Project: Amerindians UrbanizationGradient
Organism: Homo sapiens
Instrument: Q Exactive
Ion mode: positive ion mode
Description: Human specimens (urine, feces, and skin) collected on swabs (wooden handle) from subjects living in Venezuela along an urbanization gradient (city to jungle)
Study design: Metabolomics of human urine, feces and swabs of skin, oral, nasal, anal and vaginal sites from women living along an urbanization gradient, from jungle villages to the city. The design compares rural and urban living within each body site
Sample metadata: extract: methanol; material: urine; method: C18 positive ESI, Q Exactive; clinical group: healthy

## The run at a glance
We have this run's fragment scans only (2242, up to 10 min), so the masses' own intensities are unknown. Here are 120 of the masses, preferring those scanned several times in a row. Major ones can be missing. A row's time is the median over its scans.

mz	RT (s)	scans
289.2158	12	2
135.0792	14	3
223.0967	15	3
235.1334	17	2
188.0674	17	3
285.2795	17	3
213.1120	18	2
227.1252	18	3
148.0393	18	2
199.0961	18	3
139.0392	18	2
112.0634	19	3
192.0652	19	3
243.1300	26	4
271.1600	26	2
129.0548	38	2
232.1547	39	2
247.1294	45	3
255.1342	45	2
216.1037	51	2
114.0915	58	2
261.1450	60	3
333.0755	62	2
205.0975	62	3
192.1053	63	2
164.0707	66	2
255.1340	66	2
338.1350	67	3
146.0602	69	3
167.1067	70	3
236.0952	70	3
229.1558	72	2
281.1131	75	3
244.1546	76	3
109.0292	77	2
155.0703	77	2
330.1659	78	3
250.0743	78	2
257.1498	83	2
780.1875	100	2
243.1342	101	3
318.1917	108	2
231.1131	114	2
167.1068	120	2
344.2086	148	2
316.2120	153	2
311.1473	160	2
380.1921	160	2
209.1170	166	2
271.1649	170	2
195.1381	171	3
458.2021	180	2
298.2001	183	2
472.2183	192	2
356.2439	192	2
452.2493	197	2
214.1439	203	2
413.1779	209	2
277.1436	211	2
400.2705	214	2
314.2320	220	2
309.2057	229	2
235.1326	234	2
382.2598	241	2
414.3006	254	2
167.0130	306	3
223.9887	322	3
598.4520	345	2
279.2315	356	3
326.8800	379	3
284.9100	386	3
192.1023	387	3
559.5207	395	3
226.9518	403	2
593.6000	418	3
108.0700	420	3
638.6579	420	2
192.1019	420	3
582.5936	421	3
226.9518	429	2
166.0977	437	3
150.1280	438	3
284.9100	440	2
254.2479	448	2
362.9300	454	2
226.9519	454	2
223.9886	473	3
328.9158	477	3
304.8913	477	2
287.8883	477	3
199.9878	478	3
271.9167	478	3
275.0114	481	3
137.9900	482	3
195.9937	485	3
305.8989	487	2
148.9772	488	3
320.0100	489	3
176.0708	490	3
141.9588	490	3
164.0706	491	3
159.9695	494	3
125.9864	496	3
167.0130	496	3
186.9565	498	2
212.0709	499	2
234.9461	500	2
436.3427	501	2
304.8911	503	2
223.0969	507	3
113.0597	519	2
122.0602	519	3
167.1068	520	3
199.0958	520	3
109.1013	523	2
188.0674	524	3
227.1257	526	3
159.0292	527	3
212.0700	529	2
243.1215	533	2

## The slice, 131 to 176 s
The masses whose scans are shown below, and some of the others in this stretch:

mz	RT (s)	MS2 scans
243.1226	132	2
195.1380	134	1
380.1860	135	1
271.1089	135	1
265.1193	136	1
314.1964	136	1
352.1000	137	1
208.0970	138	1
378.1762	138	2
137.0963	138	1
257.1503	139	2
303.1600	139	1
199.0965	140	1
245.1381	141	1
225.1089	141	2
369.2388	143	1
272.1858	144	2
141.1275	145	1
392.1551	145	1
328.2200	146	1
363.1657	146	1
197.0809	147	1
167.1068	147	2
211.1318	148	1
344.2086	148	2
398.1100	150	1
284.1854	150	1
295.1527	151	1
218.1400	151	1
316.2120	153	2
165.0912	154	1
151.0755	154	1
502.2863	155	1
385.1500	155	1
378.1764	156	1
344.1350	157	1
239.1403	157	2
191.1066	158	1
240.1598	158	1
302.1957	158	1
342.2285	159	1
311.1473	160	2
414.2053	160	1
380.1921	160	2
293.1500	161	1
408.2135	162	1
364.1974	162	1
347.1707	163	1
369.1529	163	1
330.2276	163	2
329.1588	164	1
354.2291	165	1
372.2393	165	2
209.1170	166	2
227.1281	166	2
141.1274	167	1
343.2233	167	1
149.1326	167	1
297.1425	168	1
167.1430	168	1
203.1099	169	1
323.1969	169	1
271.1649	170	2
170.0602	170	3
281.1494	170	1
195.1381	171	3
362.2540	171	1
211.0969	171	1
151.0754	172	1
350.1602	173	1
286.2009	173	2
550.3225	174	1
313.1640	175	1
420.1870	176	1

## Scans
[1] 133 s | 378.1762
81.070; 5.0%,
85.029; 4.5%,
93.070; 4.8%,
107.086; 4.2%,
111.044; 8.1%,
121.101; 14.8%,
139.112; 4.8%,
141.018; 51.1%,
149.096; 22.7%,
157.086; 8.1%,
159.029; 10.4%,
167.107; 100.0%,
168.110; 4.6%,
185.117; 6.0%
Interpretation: Likely formula C16H24O9 ([M+NH4]+, ion C16H28NO9+). Confidence 0.96.
Peaks:
  185.117 = C10H17O3+ loss of C6H11NO6
  167.107 = C10H15O2+
  159.029 = C6H7O5+
  157.086 = C8H13O3+
  149.096 = C10H13O+
  141.018 = C6H5O4+
  139.112 = C9H15O+
  121.101 = C9H13+
  111.044 = C6H7O2+
  107.086 = C8H11+
  93.070 = C7H9+
  85.029 = C4H5O2+
  81.070 = C6H9+

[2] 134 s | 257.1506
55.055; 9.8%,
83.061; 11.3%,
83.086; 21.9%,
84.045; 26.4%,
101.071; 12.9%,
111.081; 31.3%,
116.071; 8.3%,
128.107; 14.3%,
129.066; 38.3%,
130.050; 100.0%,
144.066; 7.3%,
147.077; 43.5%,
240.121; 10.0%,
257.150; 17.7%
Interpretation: Likely formula C12H20N2O4 ([M+H]+, ion C12H21N2O4+). Confidence 0.73. Class: Carboxylic acids and derivatives.
Candidates for C12H20N2O4 [M+H]+, with the chance of each:
  0.17 N(2)-[(2E)-3-methylhex-2-enoyl]-glutamine, CCCC(C)=CC(=O)NC(CCC(N)=O)C(=O)O
  0.06 5-amino-2-(hept-2-enoylamino)-5-oxopentanoic acid, CCCCC=CC(=O)NC(CCC(N)=O)C(=O)O (in silico)
  0.77 none of these
Peaks:
  257.150 = C12H21N2O4+ (precursor)
  147.077 = C5H11N2O3+ loss of C7H10O
  144.066 = C6H10NO3+ loss of C6H11NO
  130.050 = C5H8NO3+ loss of C7H13NO
  129.066 = C5H9N2O2+ loss of C7H12O2
  128.107 = C7H14NO+ loss of C5H7NO3
  116.071 = C5H10NO2+ loss of C7H11NO2
  111.081 = C7H11O+ loss of C5H10N2O3
  101.071 = C4H9N2O+ loss of C8H12O3
  84.045 = C4H6NO+ loss of C8H15NO3
  83.086 = C6H11+ loss of C6H10N2O4
  83.061 = C4H7N2+ loss of C8H14O4
  55.055 = C4H7+

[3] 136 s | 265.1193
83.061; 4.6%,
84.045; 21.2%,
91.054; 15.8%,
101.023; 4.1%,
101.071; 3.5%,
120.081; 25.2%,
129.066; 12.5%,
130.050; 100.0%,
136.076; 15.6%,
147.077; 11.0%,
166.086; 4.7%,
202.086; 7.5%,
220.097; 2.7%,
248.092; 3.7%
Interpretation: Level 2: Phenylacetylglutamine | C13H16N2O4 | [M+H]+ | NC(=O)CCC(NC(=O)Cc1ccccc1)C(=O)O. Class: Carboxylic acids and derivatives.
Peaks:
  248.092 = C13H14NO4+ loss of NH3
  220.097 = C12H14NO3+ loss of CH3NO
  147.077 = C5H11N2O3+ from *NC(CCC(N)=O)C(=O)O
  136.076 = C8H10NO+ from *NC(=O)Cc1ccccc1
  130.050 = C5H8NO3+ from *C(CCC(N)=O)C(=O)O
  129.066 = C5H9N2O2+ loss of C8H8O2
  101.071 = C4H9N2O+ loss of C9H8O3
  91.054 = C7H7+ benzyl/tropylium
  84.045 = C4H6NO+ loss of C9H11NO3
  83.061 = C4H7N2+ loss of C9H10O4

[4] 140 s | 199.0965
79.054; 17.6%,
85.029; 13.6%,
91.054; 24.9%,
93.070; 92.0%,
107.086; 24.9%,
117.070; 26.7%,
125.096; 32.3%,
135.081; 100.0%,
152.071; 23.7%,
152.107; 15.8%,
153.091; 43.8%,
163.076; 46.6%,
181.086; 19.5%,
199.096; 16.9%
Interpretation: The ion is C10H15O4+. Confidence 1.00.
Peaks:
  199.096 = C10H15O4+ (precursor)
  181.086 = C10H13O3+ loss of H2O
  163.076 = C10H11O2+ loss of 2 H2O
  153.091 = C9H13O2+ loss of CH2O2
  135.081 = C9H11O+ loss of CH2O2 + H2O
  125.096 = C8H13O+ loss of C2H2O3
  117.070 = C9H9+
  107.086 = C8H11+ loss of C2H4O4
  93.070 = C7H9+ loss of C3H6O4
  91.054 = C7H7+ loss of C3H8O4
  85.029 = C4H5O2+ loss of C6H10O2
  79.054 = C6H7+ loss of C4H8O4

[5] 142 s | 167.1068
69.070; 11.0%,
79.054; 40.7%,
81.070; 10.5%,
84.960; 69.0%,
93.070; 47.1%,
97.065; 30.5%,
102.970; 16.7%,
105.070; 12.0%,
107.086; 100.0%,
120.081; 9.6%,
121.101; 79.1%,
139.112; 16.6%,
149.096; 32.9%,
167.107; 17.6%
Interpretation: The ion is C10H15O2+. Confidence 1.00.
Peaks:
  167.107 = C10H15O2+ (precursor)
  149.096 = C10H13O+ loss of H2O
  139.112 = C9H15O+ loss of CO
  121.101 = C9H13+ loss of CH2O2
  107.086 = C8H11+ loss of C2H4O2
  105.070 = C8H9+ loss of C2H6O2
  97.065 = C6H9O+ loss of C4H6O
  93.070 = C7H9+ loss of C3H6O2
  81.070 = C6H9+ loss of C4H6O2
  79.054 = C6H7+ loss of C4H8O2
  69.070 = C5H9+ loss of C5H6O2

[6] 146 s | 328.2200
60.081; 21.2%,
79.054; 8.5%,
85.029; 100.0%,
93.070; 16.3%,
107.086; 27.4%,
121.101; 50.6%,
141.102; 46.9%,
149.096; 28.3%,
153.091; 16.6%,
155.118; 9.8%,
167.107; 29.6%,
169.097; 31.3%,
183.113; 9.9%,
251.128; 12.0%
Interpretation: Fragments with one fitting formula: 121.101 C9H13+, 107.086 C8H11+, 93.070 C7H9+, 85.029 C4H5O2+, 79.054 C6H7+, 60.081 C3H10N+. Possible markers: 85.029 (the acylcarnitine marker).

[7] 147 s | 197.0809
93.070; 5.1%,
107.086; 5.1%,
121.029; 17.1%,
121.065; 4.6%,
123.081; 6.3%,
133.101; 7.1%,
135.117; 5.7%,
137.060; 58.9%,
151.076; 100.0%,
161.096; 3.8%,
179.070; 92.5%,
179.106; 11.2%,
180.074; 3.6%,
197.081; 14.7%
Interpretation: The ion is C10H13O4+. Confidence 1.00.
Peaks:
  197.081 = C10H13O4+ (precursor)
  179.070 = C10H11O3+ loss of H2O
  151.076 = C9H11O2+ loss of CH2O2
  137.060 = C8H9O2+ loss of C2H4O2
  123.081 = C8H11O+ loss of C2H2O3
  121.065 = C8H9O+ loss of C2H4O3
  121.029 = C7H5O2+ loss of C3H8O2
  107.086 = C8H11+ loss of C2H2O4
  93.070 = C7H9+ loss of C3H4O4

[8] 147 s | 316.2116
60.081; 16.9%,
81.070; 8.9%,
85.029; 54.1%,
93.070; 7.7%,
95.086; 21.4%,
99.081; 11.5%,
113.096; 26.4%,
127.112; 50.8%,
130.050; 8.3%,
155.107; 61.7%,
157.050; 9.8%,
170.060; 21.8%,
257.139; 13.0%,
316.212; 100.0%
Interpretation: Fragments are those of a acylcarnitine. Mass fits CAR 9:1;O, C16H29NO5, as [M+H]+.
Peaks:
  316.212 = C16H30NO5+ (precursor)
  257.139 = C13H21O5+ loss of C3H9N
  157.050 = C7H9O4+ loss of C9H21NO
  155.107 = C9H15O2+ loss of C7H15NO3
  130.050 = C5H8NO3+ loss of C11H22O2
  127.112 = C8H15O+ loss of C8H15NO4
  113.096 = C7H13O+
  99.081 = C6H11O+
  95.086 = C7H11+
  93.070 = C7H9+
  85.029 = C4H5O2+
  81.070 = C6H9+
  60.081 = C3H10N+

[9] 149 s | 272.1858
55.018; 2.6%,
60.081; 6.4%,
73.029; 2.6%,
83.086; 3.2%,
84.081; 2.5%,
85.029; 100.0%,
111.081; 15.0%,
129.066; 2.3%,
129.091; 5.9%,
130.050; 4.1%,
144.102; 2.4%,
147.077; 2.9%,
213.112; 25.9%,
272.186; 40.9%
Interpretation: CAR 7:1, C14H25NO4, [M+H]+; acylcarnitine by its class-specific fragments.
Peaks:
  272.186 = C14H26NO4+ (precursor)
  213.112 = C11H17O4+ loss of C3H9N
  130.050 = C5H8NO3+ loss of C9H18O
  129.091 = C7H13O2+ loss of C7H13NO2
  111.081 = C7H11O+ loss of C7H15NO3
  85.029 = C4H5O2+ loss of C10H21NO2
  60.081 = C3H10N+

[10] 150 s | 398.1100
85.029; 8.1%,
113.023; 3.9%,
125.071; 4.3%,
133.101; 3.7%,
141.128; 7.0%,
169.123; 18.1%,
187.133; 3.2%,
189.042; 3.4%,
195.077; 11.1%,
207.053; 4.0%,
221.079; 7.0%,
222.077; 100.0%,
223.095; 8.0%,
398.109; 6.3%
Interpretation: Precursor loses C6H8O6 to 222.077. Fragments with one fitting formula: 85.029 C4H5O2+.

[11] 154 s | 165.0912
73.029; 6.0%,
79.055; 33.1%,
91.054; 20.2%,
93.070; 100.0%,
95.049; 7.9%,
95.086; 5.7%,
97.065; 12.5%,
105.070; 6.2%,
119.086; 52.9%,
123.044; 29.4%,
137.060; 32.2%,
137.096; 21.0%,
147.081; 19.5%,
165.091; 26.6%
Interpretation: The ion is C10H13O2+. Confidence 1.00.
Peaks:
  165.091 = C10H13O2+ (precursor)
  147.081 = C10H11O+ loss of H2O
  137.096 = C9H13O+ loss of CO
  137.060 = C8H9O2+ loss of C2H4
  123.044 = C7H7O2+ loss of C3H6
  119.086 = C9H11+ loss of CH2O2
  105.070 = C8H9+ loss of C2H4O2
  97.065 = C6H9O+ loss of C4H4O
  95.086 = C7H11+ loss of C3H2O2
  95.049 = C6H7O+ loss of C4H6O
  93.070 = C7H9+ loss of C3H4O2
  91.054 = C7H7+ loss of C3H6O2
  79.055 = C6H7+ loss of C4H6O2
  73.029 = C3H5O2+ loss of C7H8

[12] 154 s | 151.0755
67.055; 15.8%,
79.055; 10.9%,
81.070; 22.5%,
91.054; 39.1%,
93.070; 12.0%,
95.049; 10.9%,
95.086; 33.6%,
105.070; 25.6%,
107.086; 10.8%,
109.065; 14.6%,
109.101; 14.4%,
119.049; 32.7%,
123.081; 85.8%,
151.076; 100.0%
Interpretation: The ion is C9H11O2+. Confidence 1.00.
Peaks:
  151.076 = C9H11O2+ (precursor)
  123.081 = C8H11O+ loss of CO
  119.049 = C8H7O+ loss of CH4O
  109.065 = C7H9O+ loss of C2H2O
  107.086 = C8H11+ loss of CO2
  105.070 = C8H9+ loss of CH2O2
  95.086 = C7H11+ loss of C2O2
  95.049 = C6H7O+ loss of C3H4O
  93.070 = C7H9+ loss of C2H2O2
  91.054 = C7H7+ loss of C2H4O2
  81.070 = C6H9+ loss of C3H2O2
  79.055 = C6H7+ loss of C3H4O2
  67.055 = C5H7+ loss of C4H4O2

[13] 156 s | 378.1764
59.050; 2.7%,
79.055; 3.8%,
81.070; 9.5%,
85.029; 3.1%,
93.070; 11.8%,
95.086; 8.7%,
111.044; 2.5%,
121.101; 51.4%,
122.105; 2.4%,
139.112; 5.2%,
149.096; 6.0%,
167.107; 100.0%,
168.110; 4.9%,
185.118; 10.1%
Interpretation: Level 3: related to the [M+NH4]+ ion of [(2S,3R,4S,5S,6R)-3,4,5-trihydroxy-6-(hydroxymethyl)oxan-2-yl] (2E,6E)-8-hydroxy-2,6-dimethylocta-2,6-dienoate, CC(=CCO)CCC=C(C)C(=O)OC1OC(CO)C(O)C(O)C1O, with +O -H2 (+13.9793 Da). That gives C16H24O9 ([M+NH4]+). Probably CH2 oxidized to a carbonyl; the site is not known. The link is tentative.
Peaks:
  185.118 = C10H17O3+ loss of C6H11NO6
  167.107 = C10H15O2+
  149.096 = C10H13O+
  139.112 = C9H15O+
  121.101 = C9H13+
  111.044 = C6H7O2+
  95.086 = C7H11+
  93.070 = C7H9+
  85.029 = C4H5O2+
  81.070 = C6H9+
  79.055 = C6H7+
  59.050 = C3H7O+

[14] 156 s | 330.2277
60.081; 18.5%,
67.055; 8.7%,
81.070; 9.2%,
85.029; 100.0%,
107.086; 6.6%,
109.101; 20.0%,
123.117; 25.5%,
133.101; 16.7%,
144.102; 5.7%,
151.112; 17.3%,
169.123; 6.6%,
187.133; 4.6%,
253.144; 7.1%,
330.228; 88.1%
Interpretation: CAR 10:1;O, C17H31NO5, [M+H]+; acylcarnitine by its class-specific fragments.
Peaks:
  330.228 = C17H32NO5+ (precursor)
  253.144 = C14H21O4+
  187.133 = C10H19O3+ loss of C7H13NO2
  169.123 = C10H17O2+ loss of C7H15NO3
  151.112 = C10H15O+ loss of C7H17NO4
  144.102 = C7H14NO2+ loss of C10H18O3
  133.101 = C10H13+
  123.117 = C9H15+
  109.101 = C8H13+
  107.086 = C8H11+
  85.029 = C4H5O2+
  81.070 = C6H9+
  67.055 = C5H7+
  60.081 = C3H10N+

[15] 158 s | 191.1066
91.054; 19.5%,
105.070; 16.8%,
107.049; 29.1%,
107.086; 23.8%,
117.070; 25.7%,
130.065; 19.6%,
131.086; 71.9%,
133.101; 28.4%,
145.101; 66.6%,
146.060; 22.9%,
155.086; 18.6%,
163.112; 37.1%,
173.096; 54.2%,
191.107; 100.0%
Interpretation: The ion is C12H15O2+. Confidence 1.00.
Peaks:
  191.107 = C12H15O2+ (precursor)
  173.096 = C12H13O+ loss of H2O
  163.112 = C11H15O+ loss of CO
  155.086 = C12H11+ loss of 2 H2O
  145.101 = C11H13+ loss of CH2O2
  133.101 = C10H13+ loss of C2H2O2
  131.086 = C10H11+ loss of C2H4O2
  117.070 = C9H9+ loss of C3H6O2
  107.086 = C8H11+ loss of C4H4O2
  107.049 = C7H7O+ loss of C5H8O
  105.070 = C8H9+ loss of C4H6O2
  91.054 = C7H7+ loss of C5H8O2

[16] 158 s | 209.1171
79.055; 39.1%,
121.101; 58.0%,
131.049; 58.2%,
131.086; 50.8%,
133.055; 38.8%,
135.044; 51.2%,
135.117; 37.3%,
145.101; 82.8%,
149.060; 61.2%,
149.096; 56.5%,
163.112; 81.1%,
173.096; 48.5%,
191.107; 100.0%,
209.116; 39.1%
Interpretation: The ion is C12H17O3+. Confidence 1.00.
Peaks:
  209.116 = C12H17O3+ (precursor)
  191.107 = C12H15O2+ loss of H2O
  173.096 = C12H13O+ loss of 2 H2O
  163.112 = C11H15O+ loss of CH2O2
  149.096 = C10H13O+ loss of C2H4O2
  149.060 = C9H9O2+ loss of C3H8O
  145.101 = C11H13+ loss of CH2O2 + H2O
  135.117 = C10H15+ loss of C2H2O3
  135.044 = C8H7O2+ loss of C4H10O
  131.086 = C10H11+ loss of C2H6O3
  131.049 = C9H7O+
  121.101 = C9H13+ loss of C3H4O3
  79.055 = C6H7+ loss of C6H10O3

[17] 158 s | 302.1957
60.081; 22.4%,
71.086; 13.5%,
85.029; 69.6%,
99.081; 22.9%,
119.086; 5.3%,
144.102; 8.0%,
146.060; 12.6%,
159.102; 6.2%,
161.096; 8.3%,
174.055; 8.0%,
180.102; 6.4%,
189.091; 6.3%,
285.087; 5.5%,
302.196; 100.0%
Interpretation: [M+H]+ of CAR 8:1;O, C15H27NO5 (rule-based lipid annotation).
Peaks:
  302.196 = C15H28NO5+ (precursor)
  189.091 = C12H13O2+
  161.096 = C11H13O+
  159.102 = C8H15O3+ loss of C7H13NO2
  146.060 = C9H8NO+
  144.102 = C7H14NO2+ loss of C8H14O3
  119.086 = C9H11+
  99.081 = C6H11O+
  85.029 = C4H5O2+
  71.086 = C5H11+
  60.081 = C3H10N+

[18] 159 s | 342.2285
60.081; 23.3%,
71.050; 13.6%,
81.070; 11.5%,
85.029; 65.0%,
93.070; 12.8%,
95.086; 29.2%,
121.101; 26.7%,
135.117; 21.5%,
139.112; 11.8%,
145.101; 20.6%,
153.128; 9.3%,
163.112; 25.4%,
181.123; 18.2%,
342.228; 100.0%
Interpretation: Lipid: CAR 11:2;O (C18H31NO5, [M+H]+). The places of the oxygens and of any double bond are not determined.
Peaks:
  342.228 = C18H32NO5+ (precursor)
  181.123 = C11H17O2+ loss of C7H15NO3
  163.112 = C11H15O+ loss of C7H17NO4
  153.128 = C10H17O+ loss of C8H15NO4
  145.101 = C11H13+
  139.112 = C9H15O+
  135.117 = C10H15+
  121.101 = C9H13+
  95.086 = C7H11+
  93.070 = C7H9+
  85.029 = C4H5O2+
  81.070 = C6H9+
  71.050 = C4H7O+
  60.081 = C3H10N+

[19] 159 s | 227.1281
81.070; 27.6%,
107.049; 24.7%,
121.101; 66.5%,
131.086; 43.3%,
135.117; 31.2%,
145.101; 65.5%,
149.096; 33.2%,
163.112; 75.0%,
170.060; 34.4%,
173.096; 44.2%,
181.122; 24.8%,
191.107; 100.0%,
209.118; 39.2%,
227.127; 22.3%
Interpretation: The ion is C12H19O4+. Confidence 1.00.
Peaks:
  227.127 = C12H19O4+ (precursor)
  209.118 = C12H17O3+ loss of H2O
  191.107 = C12H15O2+ loss of 2 H2O
  181.122 = C11H17O2+ loss of CH2O2
  173.096 = C12H13O+ loss of 3 H2O
  163.112 = C11H15O+ loss of CH2O2 + H2O
  149.096 = C10H13O+ loss of C2H6O3
  145.101 = C11H13+
  135.117 = C10H15+ loss of C2H4O4
  131.086 = C10H11+
  121.101 = C9H13+ loss of C3H6O4
  107.049 = C7H7O+ loss of C5H12O3
  81.070 = C6H9+ loss of C6H10O4

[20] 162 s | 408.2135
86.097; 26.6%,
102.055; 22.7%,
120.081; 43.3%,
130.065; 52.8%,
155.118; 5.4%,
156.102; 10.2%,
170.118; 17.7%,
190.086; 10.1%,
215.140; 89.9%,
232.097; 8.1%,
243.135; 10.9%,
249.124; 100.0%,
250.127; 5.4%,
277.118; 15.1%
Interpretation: Likely formula C20H29N3O6 ([M+H]+, ion C20H30N3O6+). Confidence 0.96. Class: Polypeptides.
Peaks:
  277.118 = C14H17N2O4+ loss of C6H13NO2
  249.124 = C13H17N2O3+ loss of C7H13NO3
  243.135 = C11H19N2O4+ loss of C9H11NO2
  232.097 = C13H14NO3+ loss of C7H16N2O3
  215.140 = C10H19N2O3+ loss of C10H11NO3
  190.086 = C11H12NO2+
  170.118 = C9H16NO2+
  156.102 = C8H14NO2+
  155.118 = C8H15N2O+
  130.065 = C9H8N+
  120.081 = C8H10N+
  102.055 = C4H8NO2+
  86.097 = C5H12N+

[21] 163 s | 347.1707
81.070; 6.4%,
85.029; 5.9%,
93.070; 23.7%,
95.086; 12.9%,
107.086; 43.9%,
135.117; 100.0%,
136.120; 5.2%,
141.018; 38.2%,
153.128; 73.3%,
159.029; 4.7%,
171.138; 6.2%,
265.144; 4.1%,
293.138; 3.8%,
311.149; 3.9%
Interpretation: Likely formula C16H26O8 ([M+H]+, ion C16H27O8+). Confidence 0.86.
Peaks:
  265.144 = C15H21O4+
  171.138 = C10H19O2+ loss of C6H8O6
  159.029 = C6H7O5+ loss of C10H20O3
  153.128 = C10H17O+ loss of C6H10O7
  141.018 = C6H5O4+
  135.117 = C10H15+
  107.086 = C8H11+
  95.086 = C7H11+
  93.070 = C7H9+
  85.029 = C4H5O2+
  81.070 = C6H9+

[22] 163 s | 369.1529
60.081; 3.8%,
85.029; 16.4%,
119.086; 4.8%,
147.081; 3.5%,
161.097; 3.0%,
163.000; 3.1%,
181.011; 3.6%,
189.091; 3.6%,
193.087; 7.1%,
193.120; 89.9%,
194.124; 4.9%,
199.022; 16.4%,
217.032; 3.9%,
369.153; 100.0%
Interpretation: Appears at about the same time as scan 21, and the two masses fit one molecule, C16H26O8, as [M+H]+ there and [M+Na]+ here. The ion is then C16H26NaO8+.
Peaks:
  369.153 = C16H26NaO8+ (precursor)
  217.032 = C6H10NaO7+ loss of C10H16O
  199.022 = C6H8NaO6+ loss of C10H18O2
  193.120 = C10H18NaO2+ loss of C6H8O6
  193.087 = C11H13O3+
  189.091 = C12H13O2+
  181.011 = C6H6NaO5+ loss of C10H20O3
  119.086 = C9H11+
  85.029 = C4H5O2+

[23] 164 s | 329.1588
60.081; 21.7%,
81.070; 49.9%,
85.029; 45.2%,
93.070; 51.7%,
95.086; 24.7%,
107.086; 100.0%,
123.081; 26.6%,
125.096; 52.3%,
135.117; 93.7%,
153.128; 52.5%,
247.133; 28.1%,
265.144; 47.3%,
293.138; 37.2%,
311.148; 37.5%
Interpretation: The ion is C16H25O7+. Confidence 0.98.
Peaks:
  311.148 = C16H23O6+ loss of H2O
  293.138 = C16H21O5+ loss of 2 H2O
  265.144 = C15H21O4+ loss of CH2O2 + H2O
  247.133 = C15H19O3+
  153.128 = C10H17O+ loss of C6H8O6
  135.117 = C10H15+ loss of C6H10O7
  125.096 = C8H13O+
  123.081 = C8H11O+
  107.086 = C8H11+
  95.086 = C7H11+
  93.070 = C7H9+
  85.029 = C4H5O2+
  81.070 = C6H9+

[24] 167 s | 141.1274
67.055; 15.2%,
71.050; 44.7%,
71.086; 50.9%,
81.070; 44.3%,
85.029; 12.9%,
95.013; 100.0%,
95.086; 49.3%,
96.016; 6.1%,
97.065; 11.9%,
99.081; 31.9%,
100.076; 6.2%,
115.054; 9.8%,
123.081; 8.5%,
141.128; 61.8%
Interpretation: Likely formula C9H16O ([M+H]+, ion C9H17O+). Confidence 0.91.
Candidates for C9H16O [M+H]+, with the chance of each:
  0.19 1-Nonen-4-one, C=CCC(=O)CCCCC
  0.04 5-methyloct-2-en-4-one, CC=CC(=O)C(C)CCC
  0.77 none of these
Peaks:
  141.128 = C9H17O+ (precursor)
  99.081 = C6H11O+ loss of C3H6
  97.065 = C6H9O+ loss of C3H8
  95.086 = C7H11+ loss of C2H6O
  81.070 = C6H9+ loss of C3H8O
  71.086 = C5H11+ loss of C4H6O
  71.050 = C4H7O+ loss of C5H10
  67.055 = C5H7+ loss of C4H10O

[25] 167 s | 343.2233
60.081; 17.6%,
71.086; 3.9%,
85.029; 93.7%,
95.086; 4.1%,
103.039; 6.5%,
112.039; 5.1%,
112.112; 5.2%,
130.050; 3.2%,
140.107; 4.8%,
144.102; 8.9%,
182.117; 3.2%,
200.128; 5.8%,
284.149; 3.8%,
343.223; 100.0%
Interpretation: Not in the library, but it fragments like CAR 8:1 offset by +57.0215 = +C2H3NO. So [M+H]+ of C17H30N2O5. Treat the relationship as a lead only.
Peaks:
  343.223 = C17H31N2O5+ (precursor)
  284.149 = C14H22NO5+ loss of C3H9N
  200.128 = C10H18NO3+ loss of C7H13NO2
  182.117 = C10H16NO2+ loss of C7H15NO3
  144.102 = C7H14NO2+ loss of C10H17NO3
  130.050 = C5H8NO3+
  112.039 = C5H6NO2+
  85.029 = C4H5O2+
  60.081 = C3H10N+

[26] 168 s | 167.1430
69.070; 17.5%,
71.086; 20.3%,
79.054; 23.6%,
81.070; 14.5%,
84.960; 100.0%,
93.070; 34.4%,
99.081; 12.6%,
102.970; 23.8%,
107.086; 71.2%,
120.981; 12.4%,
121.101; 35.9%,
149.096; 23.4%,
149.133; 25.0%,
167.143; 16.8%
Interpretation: The ion is C11H19O+. Confidence 1.00.
Peaks:
  167.143 = C11H19O+ (precursor)
  149.133 = C11H17+ loss of H2O
  121.101 = C9H13+ loss of C2H6O
  107.086 = C8H11+ loss of C3H8O
  99.081 = C6H11O+ loss of C5H8
  93.070 = C7H9+ loss of C4H10O
  81.070 = C6H9+ loss of C5H10O
  79.054 = C6H7+ loss of C5H12O
  71.086 = C5H11+ loss of C6H8O
  69.070 = C5H9+ loss of C6H10O

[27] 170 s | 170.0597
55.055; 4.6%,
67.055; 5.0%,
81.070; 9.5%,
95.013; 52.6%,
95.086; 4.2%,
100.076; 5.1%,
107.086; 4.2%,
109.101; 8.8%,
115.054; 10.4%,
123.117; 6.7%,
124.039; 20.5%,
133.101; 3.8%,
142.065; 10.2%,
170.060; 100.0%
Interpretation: Tentative composition C11H8NO+. This scan alone may not settle the call.

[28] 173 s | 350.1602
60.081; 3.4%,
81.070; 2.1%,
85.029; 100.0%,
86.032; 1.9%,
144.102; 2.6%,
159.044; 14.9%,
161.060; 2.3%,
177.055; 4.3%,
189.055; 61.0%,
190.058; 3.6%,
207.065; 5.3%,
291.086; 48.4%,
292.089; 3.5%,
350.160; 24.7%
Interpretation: The ion is C18H24NO6+. Confidence 0.92.
Peaks:
  350.160 = C18H24NO6+ (precursor)
  291.086 = C15H15O6+ loss of C3H9N
  207.065 = C11H11O4+ loss of C7H13NO2
  189.055 = C11H9O3+ loss of C7H15NO3
  177.055 = C10H9O3+ loss of C8H15NO3
  159.044 = C10H7O2+ loss of C8H17NO4
  85.029 = C4H5O2+

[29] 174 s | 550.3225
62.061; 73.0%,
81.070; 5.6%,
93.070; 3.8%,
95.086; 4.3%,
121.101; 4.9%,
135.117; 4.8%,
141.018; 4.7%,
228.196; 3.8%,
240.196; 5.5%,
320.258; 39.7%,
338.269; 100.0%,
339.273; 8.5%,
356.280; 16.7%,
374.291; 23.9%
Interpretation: The ion is C26H48NO11+. Confidence 0.99.
Peaks:
  374.291 = C20H40NO5+ loss of C6H8O6
  356.280 = C20H38NO4+ loss of C6H10O7
  338.269 = C20H36NO3+
  320.258 = C20H34NO2+
  240.196 = C14H26NO2+
  141.018 = C6H5O4+
  135.117 = C10H15+
  121.101 = C9H13+
  95.086 = C7H11+
  81.070 = C6H9+
  62.061 = C2H8NO+

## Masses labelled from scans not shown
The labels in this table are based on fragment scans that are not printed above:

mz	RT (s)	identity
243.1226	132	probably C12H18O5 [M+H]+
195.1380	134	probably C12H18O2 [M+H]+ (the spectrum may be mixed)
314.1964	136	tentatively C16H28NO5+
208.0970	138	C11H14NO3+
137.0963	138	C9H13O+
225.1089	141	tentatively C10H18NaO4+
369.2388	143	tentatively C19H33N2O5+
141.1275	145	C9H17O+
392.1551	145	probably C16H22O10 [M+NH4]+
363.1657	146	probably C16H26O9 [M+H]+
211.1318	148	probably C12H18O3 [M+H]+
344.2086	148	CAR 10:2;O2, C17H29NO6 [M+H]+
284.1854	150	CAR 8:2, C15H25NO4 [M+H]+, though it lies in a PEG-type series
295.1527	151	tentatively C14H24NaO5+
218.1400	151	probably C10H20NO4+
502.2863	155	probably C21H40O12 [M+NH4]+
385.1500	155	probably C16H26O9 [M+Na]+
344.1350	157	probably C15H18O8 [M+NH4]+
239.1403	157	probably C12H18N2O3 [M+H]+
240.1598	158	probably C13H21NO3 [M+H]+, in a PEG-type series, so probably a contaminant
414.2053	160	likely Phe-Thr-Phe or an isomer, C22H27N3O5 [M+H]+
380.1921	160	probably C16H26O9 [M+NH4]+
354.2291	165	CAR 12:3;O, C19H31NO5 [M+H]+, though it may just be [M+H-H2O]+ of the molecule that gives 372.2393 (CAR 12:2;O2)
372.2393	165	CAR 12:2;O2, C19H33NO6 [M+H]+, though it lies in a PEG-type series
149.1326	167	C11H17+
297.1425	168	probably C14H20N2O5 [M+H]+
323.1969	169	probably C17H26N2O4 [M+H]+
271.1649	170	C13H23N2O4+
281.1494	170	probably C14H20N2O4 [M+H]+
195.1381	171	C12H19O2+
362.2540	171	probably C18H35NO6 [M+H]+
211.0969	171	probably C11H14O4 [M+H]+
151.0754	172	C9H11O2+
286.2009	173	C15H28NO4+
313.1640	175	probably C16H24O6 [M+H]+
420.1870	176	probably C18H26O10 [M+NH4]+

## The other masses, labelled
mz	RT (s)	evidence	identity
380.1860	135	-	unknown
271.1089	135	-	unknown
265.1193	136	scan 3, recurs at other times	putatively Phenylacetylglutamine, C13H16N2O4 [M+H]+ (perhaps background, or a peak's tail)
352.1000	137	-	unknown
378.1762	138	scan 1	probably C16H24O9 [M+NH4]+
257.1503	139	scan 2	probably C12H20N2O4 [M+H]+
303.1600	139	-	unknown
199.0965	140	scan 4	C10H15O4+
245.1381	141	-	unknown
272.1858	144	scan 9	CAR 7:1, C14H25NO4 [M+H]+
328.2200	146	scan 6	unknown
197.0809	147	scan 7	C10H13O4+
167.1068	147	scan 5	C10H15O2+
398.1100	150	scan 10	unknown
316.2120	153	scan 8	CAR 9:1;O, C16H29NO5 [M+H]+
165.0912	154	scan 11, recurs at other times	C10H13O2+ (perhaps background, or a peak's tail)
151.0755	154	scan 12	C9H11O2+
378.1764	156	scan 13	probably C16H24O9 [M+NH4]+
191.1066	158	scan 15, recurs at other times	C12H15O2+ (perhaps background, or a peak's tail)
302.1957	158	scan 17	CAR 8:1;O, C15H27NO5 [M+H]+
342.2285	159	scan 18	CAR 11:2;O, C18H31NO5 [M+H]+
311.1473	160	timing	probably [M+H-2H2O]+ of the molecule that gives 347.1707 (C16H26O8)
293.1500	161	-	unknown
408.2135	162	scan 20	probably C20H29N3O6 [M+H]+
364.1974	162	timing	probably [M+NH4]+ of the molecule that gives 347.1707 (C16H26O8)
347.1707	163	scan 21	probably C16H26O8 [M+H]+
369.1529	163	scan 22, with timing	probably [M+Na]+ of the molecule that gives 347.1707 (C16H26O8)
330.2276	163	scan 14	CAR 10:1;O, C17H31NO5 [M+H]+
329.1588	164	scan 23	C16H25O7+
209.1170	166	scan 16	C12H17O3+
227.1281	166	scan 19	C12H19O4+
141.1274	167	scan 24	probably C9H16O [M+H]+
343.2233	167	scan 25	probably C17H30N2O5 [M+H]+
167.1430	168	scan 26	C11H19O+
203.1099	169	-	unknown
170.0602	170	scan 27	tentatively C11H8NO+
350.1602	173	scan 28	C18H24NO6+
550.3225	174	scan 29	C26H48NO11+

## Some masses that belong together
- At 163 s, 4 masses probably come from one molecule, C16H26O8: 347.1707 [M+H]+, 369.1529 [M+Na]+, 364.1974 [M+NH4]+ and 311.1473 [M+H-2H2O]+.